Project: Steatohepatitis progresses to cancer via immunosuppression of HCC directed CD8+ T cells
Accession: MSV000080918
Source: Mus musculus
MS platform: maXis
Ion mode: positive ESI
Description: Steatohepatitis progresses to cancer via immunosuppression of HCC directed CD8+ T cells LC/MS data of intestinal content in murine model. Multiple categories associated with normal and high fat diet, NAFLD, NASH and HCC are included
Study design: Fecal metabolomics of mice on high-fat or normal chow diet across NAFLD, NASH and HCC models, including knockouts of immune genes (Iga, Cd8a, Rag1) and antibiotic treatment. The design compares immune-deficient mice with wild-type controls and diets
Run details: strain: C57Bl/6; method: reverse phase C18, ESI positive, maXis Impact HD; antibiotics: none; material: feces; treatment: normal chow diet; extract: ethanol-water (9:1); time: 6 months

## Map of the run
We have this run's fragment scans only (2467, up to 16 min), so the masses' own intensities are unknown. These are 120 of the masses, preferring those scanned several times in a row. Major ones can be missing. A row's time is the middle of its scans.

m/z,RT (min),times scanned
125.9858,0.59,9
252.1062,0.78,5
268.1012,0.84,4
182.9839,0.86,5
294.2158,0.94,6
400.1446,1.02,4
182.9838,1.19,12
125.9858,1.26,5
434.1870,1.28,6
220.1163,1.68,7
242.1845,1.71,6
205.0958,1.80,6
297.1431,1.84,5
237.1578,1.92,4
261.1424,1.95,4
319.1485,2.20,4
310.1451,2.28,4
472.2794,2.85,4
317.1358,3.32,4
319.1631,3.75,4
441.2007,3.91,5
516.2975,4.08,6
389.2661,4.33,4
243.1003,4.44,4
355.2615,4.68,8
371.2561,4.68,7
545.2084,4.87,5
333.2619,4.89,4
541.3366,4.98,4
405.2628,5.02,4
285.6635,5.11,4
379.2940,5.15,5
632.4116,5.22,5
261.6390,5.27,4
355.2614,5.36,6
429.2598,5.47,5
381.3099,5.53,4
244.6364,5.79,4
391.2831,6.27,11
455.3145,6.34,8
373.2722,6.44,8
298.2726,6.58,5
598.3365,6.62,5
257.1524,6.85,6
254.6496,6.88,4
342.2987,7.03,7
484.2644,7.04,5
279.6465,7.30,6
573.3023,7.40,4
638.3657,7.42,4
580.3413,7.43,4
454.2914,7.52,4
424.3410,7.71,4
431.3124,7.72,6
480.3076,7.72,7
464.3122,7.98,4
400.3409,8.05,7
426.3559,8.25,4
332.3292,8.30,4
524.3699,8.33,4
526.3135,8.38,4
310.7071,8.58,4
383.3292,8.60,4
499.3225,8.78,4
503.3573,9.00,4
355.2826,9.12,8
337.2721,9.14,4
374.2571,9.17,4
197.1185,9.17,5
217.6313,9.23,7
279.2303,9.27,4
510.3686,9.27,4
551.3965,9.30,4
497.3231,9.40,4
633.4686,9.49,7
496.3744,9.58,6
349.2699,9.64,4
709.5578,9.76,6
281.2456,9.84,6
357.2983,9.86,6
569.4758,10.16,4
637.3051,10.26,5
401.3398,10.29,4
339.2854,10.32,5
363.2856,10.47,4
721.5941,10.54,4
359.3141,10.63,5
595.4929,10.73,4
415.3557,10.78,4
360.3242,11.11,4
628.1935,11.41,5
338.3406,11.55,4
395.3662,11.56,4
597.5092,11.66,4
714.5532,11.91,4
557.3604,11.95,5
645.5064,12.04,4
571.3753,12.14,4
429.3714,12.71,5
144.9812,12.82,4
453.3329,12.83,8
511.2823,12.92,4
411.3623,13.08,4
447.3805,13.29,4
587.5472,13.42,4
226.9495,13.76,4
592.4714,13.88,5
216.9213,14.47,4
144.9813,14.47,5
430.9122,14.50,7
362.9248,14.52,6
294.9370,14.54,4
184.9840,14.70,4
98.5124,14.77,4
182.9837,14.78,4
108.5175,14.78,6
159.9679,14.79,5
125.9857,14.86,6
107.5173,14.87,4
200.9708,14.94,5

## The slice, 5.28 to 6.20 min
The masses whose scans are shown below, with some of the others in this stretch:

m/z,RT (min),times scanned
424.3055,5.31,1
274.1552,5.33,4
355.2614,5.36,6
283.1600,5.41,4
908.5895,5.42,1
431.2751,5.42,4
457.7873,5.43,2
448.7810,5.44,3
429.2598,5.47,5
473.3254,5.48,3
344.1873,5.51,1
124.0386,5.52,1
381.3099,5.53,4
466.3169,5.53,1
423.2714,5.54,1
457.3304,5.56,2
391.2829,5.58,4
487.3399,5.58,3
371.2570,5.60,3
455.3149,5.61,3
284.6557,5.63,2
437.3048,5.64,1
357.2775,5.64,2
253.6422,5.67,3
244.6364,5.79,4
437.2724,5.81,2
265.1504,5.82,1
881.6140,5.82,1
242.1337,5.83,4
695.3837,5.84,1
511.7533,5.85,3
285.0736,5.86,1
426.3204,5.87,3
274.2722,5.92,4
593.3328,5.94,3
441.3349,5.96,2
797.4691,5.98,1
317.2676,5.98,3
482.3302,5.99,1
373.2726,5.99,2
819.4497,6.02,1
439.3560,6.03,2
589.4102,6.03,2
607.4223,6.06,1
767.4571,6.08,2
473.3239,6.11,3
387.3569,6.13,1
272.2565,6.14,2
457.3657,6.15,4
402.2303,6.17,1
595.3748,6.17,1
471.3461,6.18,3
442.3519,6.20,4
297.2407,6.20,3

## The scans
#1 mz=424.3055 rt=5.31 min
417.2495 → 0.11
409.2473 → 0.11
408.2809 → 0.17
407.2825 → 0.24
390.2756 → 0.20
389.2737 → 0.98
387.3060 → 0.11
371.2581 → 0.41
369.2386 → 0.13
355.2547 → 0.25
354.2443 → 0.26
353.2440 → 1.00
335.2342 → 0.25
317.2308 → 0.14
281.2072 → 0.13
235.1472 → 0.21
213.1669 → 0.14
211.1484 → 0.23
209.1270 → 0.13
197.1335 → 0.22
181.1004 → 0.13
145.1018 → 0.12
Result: Tentative composition C24H42NO5+. Class: Steroids and steroid derivatives.
Peak assignments: m/z 371.2581 C24H35O3+ (loss of 2 H2O + NH3) | m/z 354.2443 C23H32NO2+ | m/z 353.2440 C24H33O2+ | m/z 335.2342 C24H31O+ | m/z 317.2308 C17H33O5+ | m/z 281.2072 C17H29O3+ | m/z 211.1484 C16H19+ | m/z 197.1335 C15H17+ | m/z 181.1004 C14H13+ | m/z 145.1018 C11H13+

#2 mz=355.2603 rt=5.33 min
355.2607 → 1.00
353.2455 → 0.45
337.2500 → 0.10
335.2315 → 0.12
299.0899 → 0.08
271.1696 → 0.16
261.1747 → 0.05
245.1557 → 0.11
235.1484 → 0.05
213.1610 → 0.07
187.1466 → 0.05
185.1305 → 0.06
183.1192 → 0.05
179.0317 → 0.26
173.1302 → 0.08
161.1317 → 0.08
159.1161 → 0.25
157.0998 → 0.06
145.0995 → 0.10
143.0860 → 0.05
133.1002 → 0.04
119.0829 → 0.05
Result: Tentative composition C24H35O2+. May be an in-source fragment.

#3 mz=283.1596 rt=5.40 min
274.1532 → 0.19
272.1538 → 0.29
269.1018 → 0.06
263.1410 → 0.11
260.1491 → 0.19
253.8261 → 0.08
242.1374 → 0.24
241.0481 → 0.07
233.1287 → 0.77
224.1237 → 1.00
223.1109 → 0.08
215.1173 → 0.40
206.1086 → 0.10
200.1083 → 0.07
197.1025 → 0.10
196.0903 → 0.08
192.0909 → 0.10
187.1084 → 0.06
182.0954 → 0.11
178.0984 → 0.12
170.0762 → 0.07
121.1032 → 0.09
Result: Tentative composition C12H24N2NaO4+. This scan alone may not settle the call.

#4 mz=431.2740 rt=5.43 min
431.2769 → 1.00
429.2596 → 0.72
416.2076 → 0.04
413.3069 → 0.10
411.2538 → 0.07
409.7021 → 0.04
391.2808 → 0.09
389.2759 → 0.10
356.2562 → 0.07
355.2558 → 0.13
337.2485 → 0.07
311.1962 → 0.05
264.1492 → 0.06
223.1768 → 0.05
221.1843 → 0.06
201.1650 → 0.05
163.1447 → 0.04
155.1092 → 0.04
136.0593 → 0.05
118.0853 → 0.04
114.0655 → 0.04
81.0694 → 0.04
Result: Tentative composition C24H40NaO5+. This scan alone may not settle the call.

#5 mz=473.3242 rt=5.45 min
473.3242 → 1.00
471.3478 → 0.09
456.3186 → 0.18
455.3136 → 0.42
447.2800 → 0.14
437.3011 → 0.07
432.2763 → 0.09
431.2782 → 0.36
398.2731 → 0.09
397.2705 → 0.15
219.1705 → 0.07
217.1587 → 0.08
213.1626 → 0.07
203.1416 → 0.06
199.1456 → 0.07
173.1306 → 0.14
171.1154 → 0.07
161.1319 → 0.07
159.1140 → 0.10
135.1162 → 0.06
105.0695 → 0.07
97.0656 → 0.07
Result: The ion is C29H45O5+.
Peak assignments: m/z 473.3242 C29H45O5+ precursor | m/z 455.3136 C29H43O4+ (loss of H2O) | m/z 437.3011 C29H41O3+ (loss of 2 H2O) | m/z 431.2782 C26H39O5+ (loss of C3H6) | m/z 397.2705 C26H37O3+ (loss of C3H8O2) | m/z 217.1587 C15H21O+ | m/z 213.1626 C16H21+ | m/z 203.1416 C14H19O+ | m/z 199.1456 C15H19+ | m/z 173.1306 C13H17+ | m/z 171.1154 C13H15+ | m/z 161.1319 C12H17+ | m/z 135.1162 C10H15+ | m/z 105.0695 C8H9+ | m/z 97.0656 C6H9O+

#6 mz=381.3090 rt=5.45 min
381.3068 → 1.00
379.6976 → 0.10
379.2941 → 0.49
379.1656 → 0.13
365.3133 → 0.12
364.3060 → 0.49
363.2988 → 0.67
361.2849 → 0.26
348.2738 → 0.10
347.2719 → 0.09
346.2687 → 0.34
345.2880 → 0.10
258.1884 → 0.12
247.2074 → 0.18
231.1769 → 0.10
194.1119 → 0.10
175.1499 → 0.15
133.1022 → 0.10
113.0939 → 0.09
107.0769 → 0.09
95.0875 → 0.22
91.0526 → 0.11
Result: Tentative composition C22H41N2O3+.

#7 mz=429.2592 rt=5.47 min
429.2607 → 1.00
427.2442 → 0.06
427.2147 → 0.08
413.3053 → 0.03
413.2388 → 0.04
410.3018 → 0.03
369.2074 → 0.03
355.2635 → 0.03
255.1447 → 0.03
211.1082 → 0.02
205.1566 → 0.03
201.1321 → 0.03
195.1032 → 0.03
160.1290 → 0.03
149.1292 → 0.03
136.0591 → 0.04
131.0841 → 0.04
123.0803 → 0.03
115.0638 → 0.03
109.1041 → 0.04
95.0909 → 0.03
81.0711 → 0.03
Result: Tentative composition C24H38NaO5+. This scan alone may not settle the call.

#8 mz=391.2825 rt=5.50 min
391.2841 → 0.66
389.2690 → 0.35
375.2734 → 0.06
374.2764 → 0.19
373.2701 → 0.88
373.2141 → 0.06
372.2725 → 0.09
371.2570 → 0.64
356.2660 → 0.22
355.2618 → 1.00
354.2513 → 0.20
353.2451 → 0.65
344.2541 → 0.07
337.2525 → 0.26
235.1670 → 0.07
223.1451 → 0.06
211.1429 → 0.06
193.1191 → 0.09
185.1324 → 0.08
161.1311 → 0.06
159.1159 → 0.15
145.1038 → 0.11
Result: The ion is C24H39O4+.

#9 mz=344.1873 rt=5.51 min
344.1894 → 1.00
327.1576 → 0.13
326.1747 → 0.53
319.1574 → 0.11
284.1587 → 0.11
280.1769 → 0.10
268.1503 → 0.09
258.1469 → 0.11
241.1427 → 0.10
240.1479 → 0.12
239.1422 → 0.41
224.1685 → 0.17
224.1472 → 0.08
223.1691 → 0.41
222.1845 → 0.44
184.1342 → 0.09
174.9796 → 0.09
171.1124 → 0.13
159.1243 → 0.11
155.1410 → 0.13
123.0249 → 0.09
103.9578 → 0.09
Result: C17H30NO4S+; most likely C17H29NO4S as [M+H]+. No structure assigned. This scan alone may not settle the call.
Peak assignments: m/z 344.1894 C17H30NO4S+ precursor | m/z 327.1576 C17H27O4S+ (loss of NH3) | m/z 326.1747 C17H28NO3S+ (loss of H2O) | m/z 268.1503 C14H22NO4+ (loss of C3H8S) | m/z 258.1469 C16H20NO2+ | m/z 241.1427 C13H21O4+ | m/z 239.1422 C17H19O+ | m/z 224.1472 C13H22NS+ | m/z 223.1691 C14H23O2+ | m/z 222.1845 C14H24NO+ | m/z 184.1342 C10H18NO2+ | m/z 155.1410 C10H19O+ | m/z 123.0249 C7H7S+

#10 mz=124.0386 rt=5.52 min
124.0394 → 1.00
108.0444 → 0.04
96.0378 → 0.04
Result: Tentative composition C6H6NO2+. This scan alone may not settle the call.

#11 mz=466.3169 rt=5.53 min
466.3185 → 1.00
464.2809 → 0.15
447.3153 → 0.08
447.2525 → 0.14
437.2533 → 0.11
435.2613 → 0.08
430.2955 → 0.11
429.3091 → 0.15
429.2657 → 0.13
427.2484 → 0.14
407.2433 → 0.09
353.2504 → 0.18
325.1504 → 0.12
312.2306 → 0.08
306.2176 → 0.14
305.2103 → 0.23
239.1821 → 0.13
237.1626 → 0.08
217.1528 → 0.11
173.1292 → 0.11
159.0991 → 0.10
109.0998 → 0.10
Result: Tentative composition C26H44NO6+. This scan alone may not settle the call.
Peak assignments: m/z 466.3185 C26H44NO6+ precursor | m/z 430.2955 C26H40NO4+ (loss of 2 H2O) | m/z 407.2433 C23H35O6+ (loss of C3H9N) | m/z 305.2103 C19H29O3+ | m/z 237.1626 C18H21+ | m/z 159.0991 C8H15O3+ | m/z 109.0998 C8H13+

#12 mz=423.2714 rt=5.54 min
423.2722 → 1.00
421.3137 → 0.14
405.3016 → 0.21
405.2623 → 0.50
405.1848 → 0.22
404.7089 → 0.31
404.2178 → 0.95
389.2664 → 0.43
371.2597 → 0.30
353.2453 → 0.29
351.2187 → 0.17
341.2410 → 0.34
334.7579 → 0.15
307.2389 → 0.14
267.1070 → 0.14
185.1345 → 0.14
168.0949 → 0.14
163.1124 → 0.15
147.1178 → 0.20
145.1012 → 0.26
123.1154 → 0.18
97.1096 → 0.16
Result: The ion is C24H39O6+. This scan alone may not settle the call.

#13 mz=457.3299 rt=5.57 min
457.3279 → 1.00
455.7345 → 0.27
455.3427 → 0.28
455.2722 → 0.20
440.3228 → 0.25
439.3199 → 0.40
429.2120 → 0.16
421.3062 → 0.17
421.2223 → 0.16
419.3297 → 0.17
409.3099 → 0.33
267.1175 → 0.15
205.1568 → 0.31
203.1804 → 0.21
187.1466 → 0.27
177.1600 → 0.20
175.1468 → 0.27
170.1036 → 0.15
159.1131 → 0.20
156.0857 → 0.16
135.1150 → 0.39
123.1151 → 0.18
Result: Tentative composition C29H45O4+.

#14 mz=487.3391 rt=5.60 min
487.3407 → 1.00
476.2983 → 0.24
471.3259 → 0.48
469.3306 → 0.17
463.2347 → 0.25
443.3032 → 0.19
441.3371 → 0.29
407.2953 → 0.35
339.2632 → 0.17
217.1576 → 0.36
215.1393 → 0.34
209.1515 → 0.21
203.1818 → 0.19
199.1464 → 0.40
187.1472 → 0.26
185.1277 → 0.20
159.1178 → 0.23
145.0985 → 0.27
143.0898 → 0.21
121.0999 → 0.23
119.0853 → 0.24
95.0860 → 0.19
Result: The ion is C30H47O5+.
Peak assignments: m/z 487.3407 C30H47O5+ precursor | m/z 469.3306 C30H45O4+ (loss of H2O) | m/z 441.3371 C29H45O3+ (loss of CH2O2) | m/z 407.2953 C28H39O2+ | m/z 339.2632 C24H35O+ | m/z 217.1576 C15H21O+ | m/z 215.1393 C15H19O+ | m/z 209.1515 C13H21O2+ | m/z 199.1464 C15H19+ | m/z 187.1472 C14H19+ | m/z 159.1178 C12H15+ | m/z 145.0985 C11H13+ | m/z 121.0999 C9H13+ | m/z 119.0853 C9H11+ | m/z 95.0860 C7H11+

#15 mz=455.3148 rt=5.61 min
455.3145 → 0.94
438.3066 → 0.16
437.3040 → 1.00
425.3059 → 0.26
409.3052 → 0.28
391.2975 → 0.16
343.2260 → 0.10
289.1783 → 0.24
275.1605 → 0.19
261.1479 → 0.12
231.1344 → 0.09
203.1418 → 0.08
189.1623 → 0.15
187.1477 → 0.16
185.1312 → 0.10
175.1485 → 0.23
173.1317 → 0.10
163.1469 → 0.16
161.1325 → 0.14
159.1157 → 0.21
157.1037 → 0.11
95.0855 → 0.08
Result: The ion is C29H43O4+.
Peak assignments: m/z 455.3145 C29H43O4+ precursor | m/z 437.3040 C29H41O3+ (loss of H2O) | m/z 425.3059 C28H41O3+ (loss of CH2O) | m/z 409.3052 C28H41O2+ (loss of CH2O2) | m/z 391.2975 C28H39O+ (loss of CH2O2 + H2O) | m/z 343.2260 C22H31O3+ | m/z 289.1783 C18H25O3+ | m/z 275.1605 C17H23O3+ | m/z 261.1479 C16H21O3+ | m/z 231.1344 C15H19O2+ | m/z 203.1418 C14H19O+ | m/z 189.1623 C14H21+ | m/z 187.1477 C14H19+ | m/z 185.1312 C14H17+ | m/z 175.1485 C13H19+ | m/z 173.1317 C13H17+ | m/z 163.1469 C12H19+ | m/z 161.1325 C12H17+ | m/z 159.1157 C12H15+ | m/z 95.0855 C7H11+

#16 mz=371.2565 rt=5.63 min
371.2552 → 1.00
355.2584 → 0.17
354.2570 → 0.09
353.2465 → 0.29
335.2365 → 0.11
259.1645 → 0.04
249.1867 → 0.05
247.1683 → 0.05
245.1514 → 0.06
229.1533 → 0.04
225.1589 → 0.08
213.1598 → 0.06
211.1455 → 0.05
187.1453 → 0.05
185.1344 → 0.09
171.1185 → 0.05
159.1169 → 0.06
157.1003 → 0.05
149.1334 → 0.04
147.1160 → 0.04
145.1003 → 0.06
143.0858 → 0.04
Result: The ion is C24H35O3+. Class: Steroids and steroid derivatives. May be an in-source fragment.
Peak assignments: m/z 371.2552 C24H35O3+ precursor | m/z 353.2465 C24H33O2+ (loss of H2O) | m/z 335.2365 C24H31O+ (loss of 2 H2O) | m/z 247.1683 C16H23O2+ | m/z 245.1514 C16H21O2+ | m/z 211.1455 C16H19+ | m/z 187.1453 C14H19+ | m/z 159.1169 C12H15+ | m/z 157.1003 C12H13+ | m/z 149.1334 C11H17+ | m/z 147.1160 C11H15+ | m/z 145.1003 C11H13+ | m/z 143.0858 C11H11+

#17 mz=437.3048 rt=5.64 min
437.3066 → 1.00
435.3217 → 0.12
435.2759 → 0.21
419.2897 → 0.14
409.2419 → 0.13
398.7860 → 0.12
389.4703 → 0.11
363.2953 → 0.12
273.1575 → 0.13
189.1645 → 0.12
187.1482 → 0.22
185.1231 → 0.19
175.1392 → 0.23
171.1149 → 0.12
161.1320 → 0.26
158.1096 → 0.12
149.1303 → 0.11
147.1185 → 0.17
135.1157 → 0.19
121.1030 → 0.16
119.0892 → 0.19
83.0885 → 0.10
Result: Tentative composition C29H41O3+. This scan alone may not settle the call. Much of the strong signal is not assigned to this ion.

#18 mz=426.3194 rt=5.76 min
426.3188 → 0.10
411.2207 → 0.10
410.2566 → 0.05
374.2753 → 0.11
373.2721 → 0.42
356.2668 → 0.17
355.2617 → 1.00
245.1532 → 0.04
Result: C24H40O5, [M+NH4]+: cholic acid or an isomer (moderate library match). CC(CCC(=O)O)C1CCC2C3C(O)CC4CC(O)CCC4(C)C3CC(O)C12C. Belongs to Lipids and lipid-like molecules / Steroids and steroid derivatives.
Peak assignments: m/z 426.3188 C24H44NO5+ precursor | m/z 373.2721 C24H37O3+ (loss of 2 H2O + NH3) | m/z 355.2617 C24H35O2+

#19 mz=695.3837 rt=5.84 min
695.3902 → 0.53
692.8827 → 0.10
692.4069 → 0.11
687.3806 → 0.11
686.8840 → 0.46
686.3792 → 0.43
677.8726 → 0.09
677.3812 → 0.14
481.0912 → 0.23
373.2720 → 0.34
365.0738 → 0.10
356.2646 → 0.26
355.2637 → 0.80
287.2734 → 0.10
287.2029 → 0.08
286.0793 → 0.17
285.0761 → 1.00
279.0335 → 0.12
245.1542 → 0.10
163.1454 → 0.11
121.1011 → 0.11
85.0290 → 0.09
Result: Small ions: 121.1011 C9H13+, 85.0290 C4H5O2+.

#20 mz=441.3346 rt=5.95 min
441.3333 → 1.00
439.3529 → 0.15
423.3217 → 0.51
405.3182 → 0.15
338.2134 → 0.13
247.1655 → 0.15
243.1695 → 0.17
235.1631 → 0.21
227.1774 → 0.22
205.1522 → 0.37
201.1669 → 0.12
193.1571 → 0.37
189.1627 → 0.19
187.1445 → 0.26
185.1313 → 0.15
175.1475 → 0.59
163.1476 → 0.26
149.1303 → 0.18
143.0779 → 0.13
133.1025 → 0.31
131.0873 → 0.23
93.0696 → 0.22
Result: The ion is C29H45O3+.

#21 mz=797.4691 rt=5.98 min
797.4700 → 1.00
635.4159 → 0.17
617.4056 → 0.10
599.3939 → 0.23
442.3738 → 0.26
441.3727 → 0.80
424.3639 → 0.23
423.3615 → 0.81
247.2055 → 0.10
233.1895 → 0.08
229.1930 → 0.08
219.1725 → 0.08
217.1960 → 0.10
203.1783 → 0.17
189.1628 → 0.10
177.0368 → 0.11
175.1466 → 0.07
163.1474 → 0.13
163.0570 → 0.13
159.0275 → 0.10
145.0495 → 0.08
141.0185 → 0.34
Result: [M+H]+ of C42H68O14; a weak lead is Soyasaponin III, CC1(C)CC(O)C2(C)CCC3(C)C(=CCC4C5(C)CCC(OC6OC(C(=O)O)C(O)C(O)C6OC6OC(CO)C(O)C(O)C6O)C(C)(CO)C5CCC43C)C2C1 or something close to it. Class: Prenol lipids.
Peak assignments: m/z 797.4700 C42H69O14+ precursor | m/z 635.4159 C36H59O9+ | m/z 441.3727 C30H49O2+ | m/z 423.3615 C30H47O+ | m/z 247.2055 C17H27O+ | m/z 233.1895 C16H25O+ | m/z 229.1930 C17H25+ | m/z 219.1725 C15H23O+ | m/z 217.1960 C16H25+ | m/z 203.1783 C15H23+ | m/z 189.1628 C14H21+ | m/z 177.0368 C6H9O6+ | m/z 175.1466 C13H19+ | m/z 163.1474 C12H19+ | m/z 159.0275 C6H7O5+ | m/z 145.0495 C6H9O4+ | m/z 141.0185 C6H5O4+

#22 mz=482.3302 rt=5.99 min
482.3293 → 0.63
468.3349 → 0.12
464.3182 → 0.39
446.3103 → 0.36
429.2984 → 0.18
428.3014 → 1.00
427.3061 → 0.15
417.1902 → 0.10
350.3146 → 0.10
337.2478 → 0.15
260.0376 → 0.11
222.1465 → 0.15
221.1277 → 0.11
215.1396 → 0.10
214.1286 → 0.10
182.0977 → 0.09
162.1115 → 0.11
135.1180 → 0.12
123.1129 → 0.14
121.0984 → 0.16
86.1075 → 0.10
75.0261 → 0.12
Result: The ion is C27H48NO4S+. Class: Steroids and steroid derivatives. This scan alone may not settle the call.
Peak assignments: m/z 482.3293 C27H48NO4S+ precursor | m/z 464.3182 C27H46NO3S+ (loss of H2O) | m/z 446.3103 C27H44NO2S+ (loss of 2 H2O) | m/z 429.2984 C24H45O4S+ (loss of C3H3N) | m/z 337.2478 C24H33O+ | m/z 222.1465 C13H20NO2+ | m/z 215.1396 C15H19O+ | m/z 182.0977 C10H16NS+ | m/z 162.1115 C7H16NO3+ | m/z 135.1180 C10H15+ | m/z 75.0261 C3H7S+

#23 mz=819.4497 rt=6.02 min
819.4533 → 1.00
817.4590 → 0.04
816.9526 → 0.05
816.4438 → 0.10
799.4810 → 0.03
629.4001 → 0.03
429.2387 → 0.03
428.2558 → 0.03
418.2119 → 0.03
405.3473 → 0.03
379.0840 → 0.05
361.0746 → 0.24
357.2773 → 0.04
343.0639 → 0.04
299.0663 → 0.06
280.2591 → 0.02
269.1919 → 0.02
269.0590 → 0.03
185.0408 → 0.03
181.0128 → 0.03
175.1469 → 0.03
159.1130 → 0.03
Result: Elutes with scan 21, and the two masses fit one molecule, C42H68O14, as [M+H]+ there and [M+Na]+ here. So this ion is probably C42H68NaO14+.
Peak assignments: m/z 819.4533 C42H68NaO14+ precursor | m/z 185.0408 C6H10NaO5+ | m/z 181.0128 C8H5O5+ | m/z 175.1469 C13H19+
Structure candidates for C42H68O14 [M+Na]+, most likely first: Soyasaponin III, CC1(C)CC(O)C2(C)CCC3(C)C(=CCC4C5(C)CCC(OC6OC(C(=O)O)C(O)C(O)C6OC6OC(CO)C(O)C(O)C6O)C(C)(CO)C5CCC43C)C2C1 (0.33) | CC1(C)CCC2(CO)C(O)CC3(C)C(=CCC4C5(C)CCC(OC6OC(C(=O)O)C(O)C(OC7OC(CO)C(O)C(O)C7O)C6O)C(C)(C)C5CCC43C)C2C1 (0.05) | something else (0.62)

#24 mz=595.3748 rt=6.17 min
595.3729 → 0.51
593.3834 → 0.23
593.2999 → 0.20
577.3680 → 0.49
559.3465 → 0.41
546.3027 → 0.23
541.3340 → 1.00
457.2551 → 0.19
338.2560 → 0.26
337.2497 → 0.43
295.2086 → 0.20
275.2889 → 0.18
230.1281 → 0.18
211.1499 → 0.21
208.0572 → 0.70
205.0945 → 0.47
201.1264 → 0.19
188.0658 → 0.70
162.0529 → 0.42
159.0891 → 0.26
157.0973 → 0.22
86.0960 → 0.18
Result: [M+H]+ of C35H50N2O6; a weak lead is Trp-CA, CC(CCC(=O)NC(Cc1c[nH]c2ccccc12)C(=O)O)C1CCC2C3C(O)CC4CC(O)CCC4(C)C3CC(O)C12C or something close to it.
Peak assignments: m/z 595.3729 C35H51N2O6+ precursor | m/z 559.3465 C35H47N2O4+ (loss of 2 H2O) | m/z 541.3340 C35H45N2O3+ (loss of 3 H2O) | m/z 457.2551 C27H37O6+ | m/z 295.2086 C14H31O6+ | m/z 208.0572 C10H10NO4+ | m/z 205.0945 C11H13N2O2+ | m/z 201.1264 C14H17O+ | m/z 162.0529 C9H8NO2+ | m/z 159.0891 C10H11N2+ | m/z 157.0973 C7H13N2O2+ | m/z 86.0960 C5H12N+

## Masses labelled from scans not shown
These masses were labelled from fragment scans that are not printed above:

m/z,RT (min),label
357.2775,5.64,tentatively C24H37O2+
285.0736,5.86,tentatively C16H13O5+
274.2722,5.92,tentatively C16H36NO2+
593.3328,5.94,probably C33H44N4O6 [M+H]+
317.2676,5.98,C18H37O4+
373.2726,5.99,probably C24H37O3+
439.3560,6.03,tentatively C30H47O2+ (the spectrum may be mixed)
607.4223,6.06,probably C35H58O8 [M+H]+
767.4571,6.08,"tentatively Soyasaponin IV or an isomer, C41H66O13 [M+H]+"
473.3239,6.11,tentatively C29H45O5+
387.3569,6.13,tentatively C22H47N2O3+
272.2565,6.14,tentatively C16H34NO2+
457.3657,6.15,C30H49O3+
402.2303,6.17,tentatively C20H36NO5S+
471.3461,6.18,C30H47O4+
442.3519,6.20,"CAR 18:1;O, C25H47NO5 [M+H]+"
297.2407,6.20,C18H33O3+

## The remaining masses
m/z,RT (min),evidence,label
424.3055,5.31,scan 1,tentatively C24H42NO5+
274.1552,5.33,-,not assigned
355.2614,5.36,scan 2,tentatively C24H35O2+
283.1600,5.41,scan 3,tentatively C12H24N2NaO4+
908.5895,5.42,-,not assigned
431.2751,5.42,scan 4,tentatively C24H40NaO5+
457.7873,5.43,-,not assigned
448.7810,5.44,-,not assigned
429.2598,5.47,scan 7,tentatively C24H38NaO5+
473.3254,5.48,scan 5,C29H45O5+
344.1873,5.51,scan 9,probably C17H29NO4S [M+H]+
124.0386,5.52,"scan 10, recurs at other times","tentatively C6H6NO2+ (perhaps background, or a peak's tail)"
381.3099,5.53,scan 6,tentatively C22H41N2O3+
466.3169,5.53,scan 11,tentatively C26H44NO6+
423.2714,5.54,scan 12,probably C24H39O6+
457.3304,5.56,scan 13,tentatively C29H45O4+
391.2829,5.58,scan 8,probably C24H39O4+
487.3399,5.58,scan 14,C30H47O5+
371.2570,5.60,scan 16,C24H35O3+
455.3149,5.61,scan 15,C29H43O4+
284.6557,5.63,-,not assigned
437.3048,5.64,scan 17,tentatively C29H41O3+ (the spectrum may be mixed)
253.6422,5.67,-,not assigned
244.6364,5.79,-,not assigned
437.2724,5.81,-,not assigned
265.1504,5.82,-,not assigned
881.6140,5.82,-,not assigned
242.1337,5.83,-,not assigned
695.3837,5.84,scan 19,not assigned
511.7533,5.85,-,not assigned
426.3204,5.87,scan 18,"tentatively cholic acid or an isomer, C24H40O5 [M+NH4]+"
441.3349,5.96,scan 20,probably C29H45O3+
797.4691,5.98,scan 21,"tentatively Soyasaponin III or an isomer, C42H68O14 [M+H]+"
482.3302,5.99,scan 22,probably C27H48NO4S+
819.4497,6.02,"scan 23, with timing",probably [M+Na]+ of the molecule that gives 797.4691 (tentatively Soyasaponin III or an isomer)
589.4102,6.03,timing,probably [M+H-H2O]+ of the molecule that gives 607.4223 (C35H58O8)
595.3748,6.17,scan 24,"tentatively Trp-CA or an isomer, C35H50N2O6 [M+H]+"

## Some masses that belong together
- At 5.98 min, 2 masses probably come from one molecule, tentatively Soyasaponin III or an isomer (C42H68O14): 797.4691 [M+H]+ and 819.4497 [M+Na]+.
- At 6.06 min, 2 masses probably come from one molecule, C35H58O8: 607.4223 [M+H]+ and 589.4102 [M+H-H2O]+.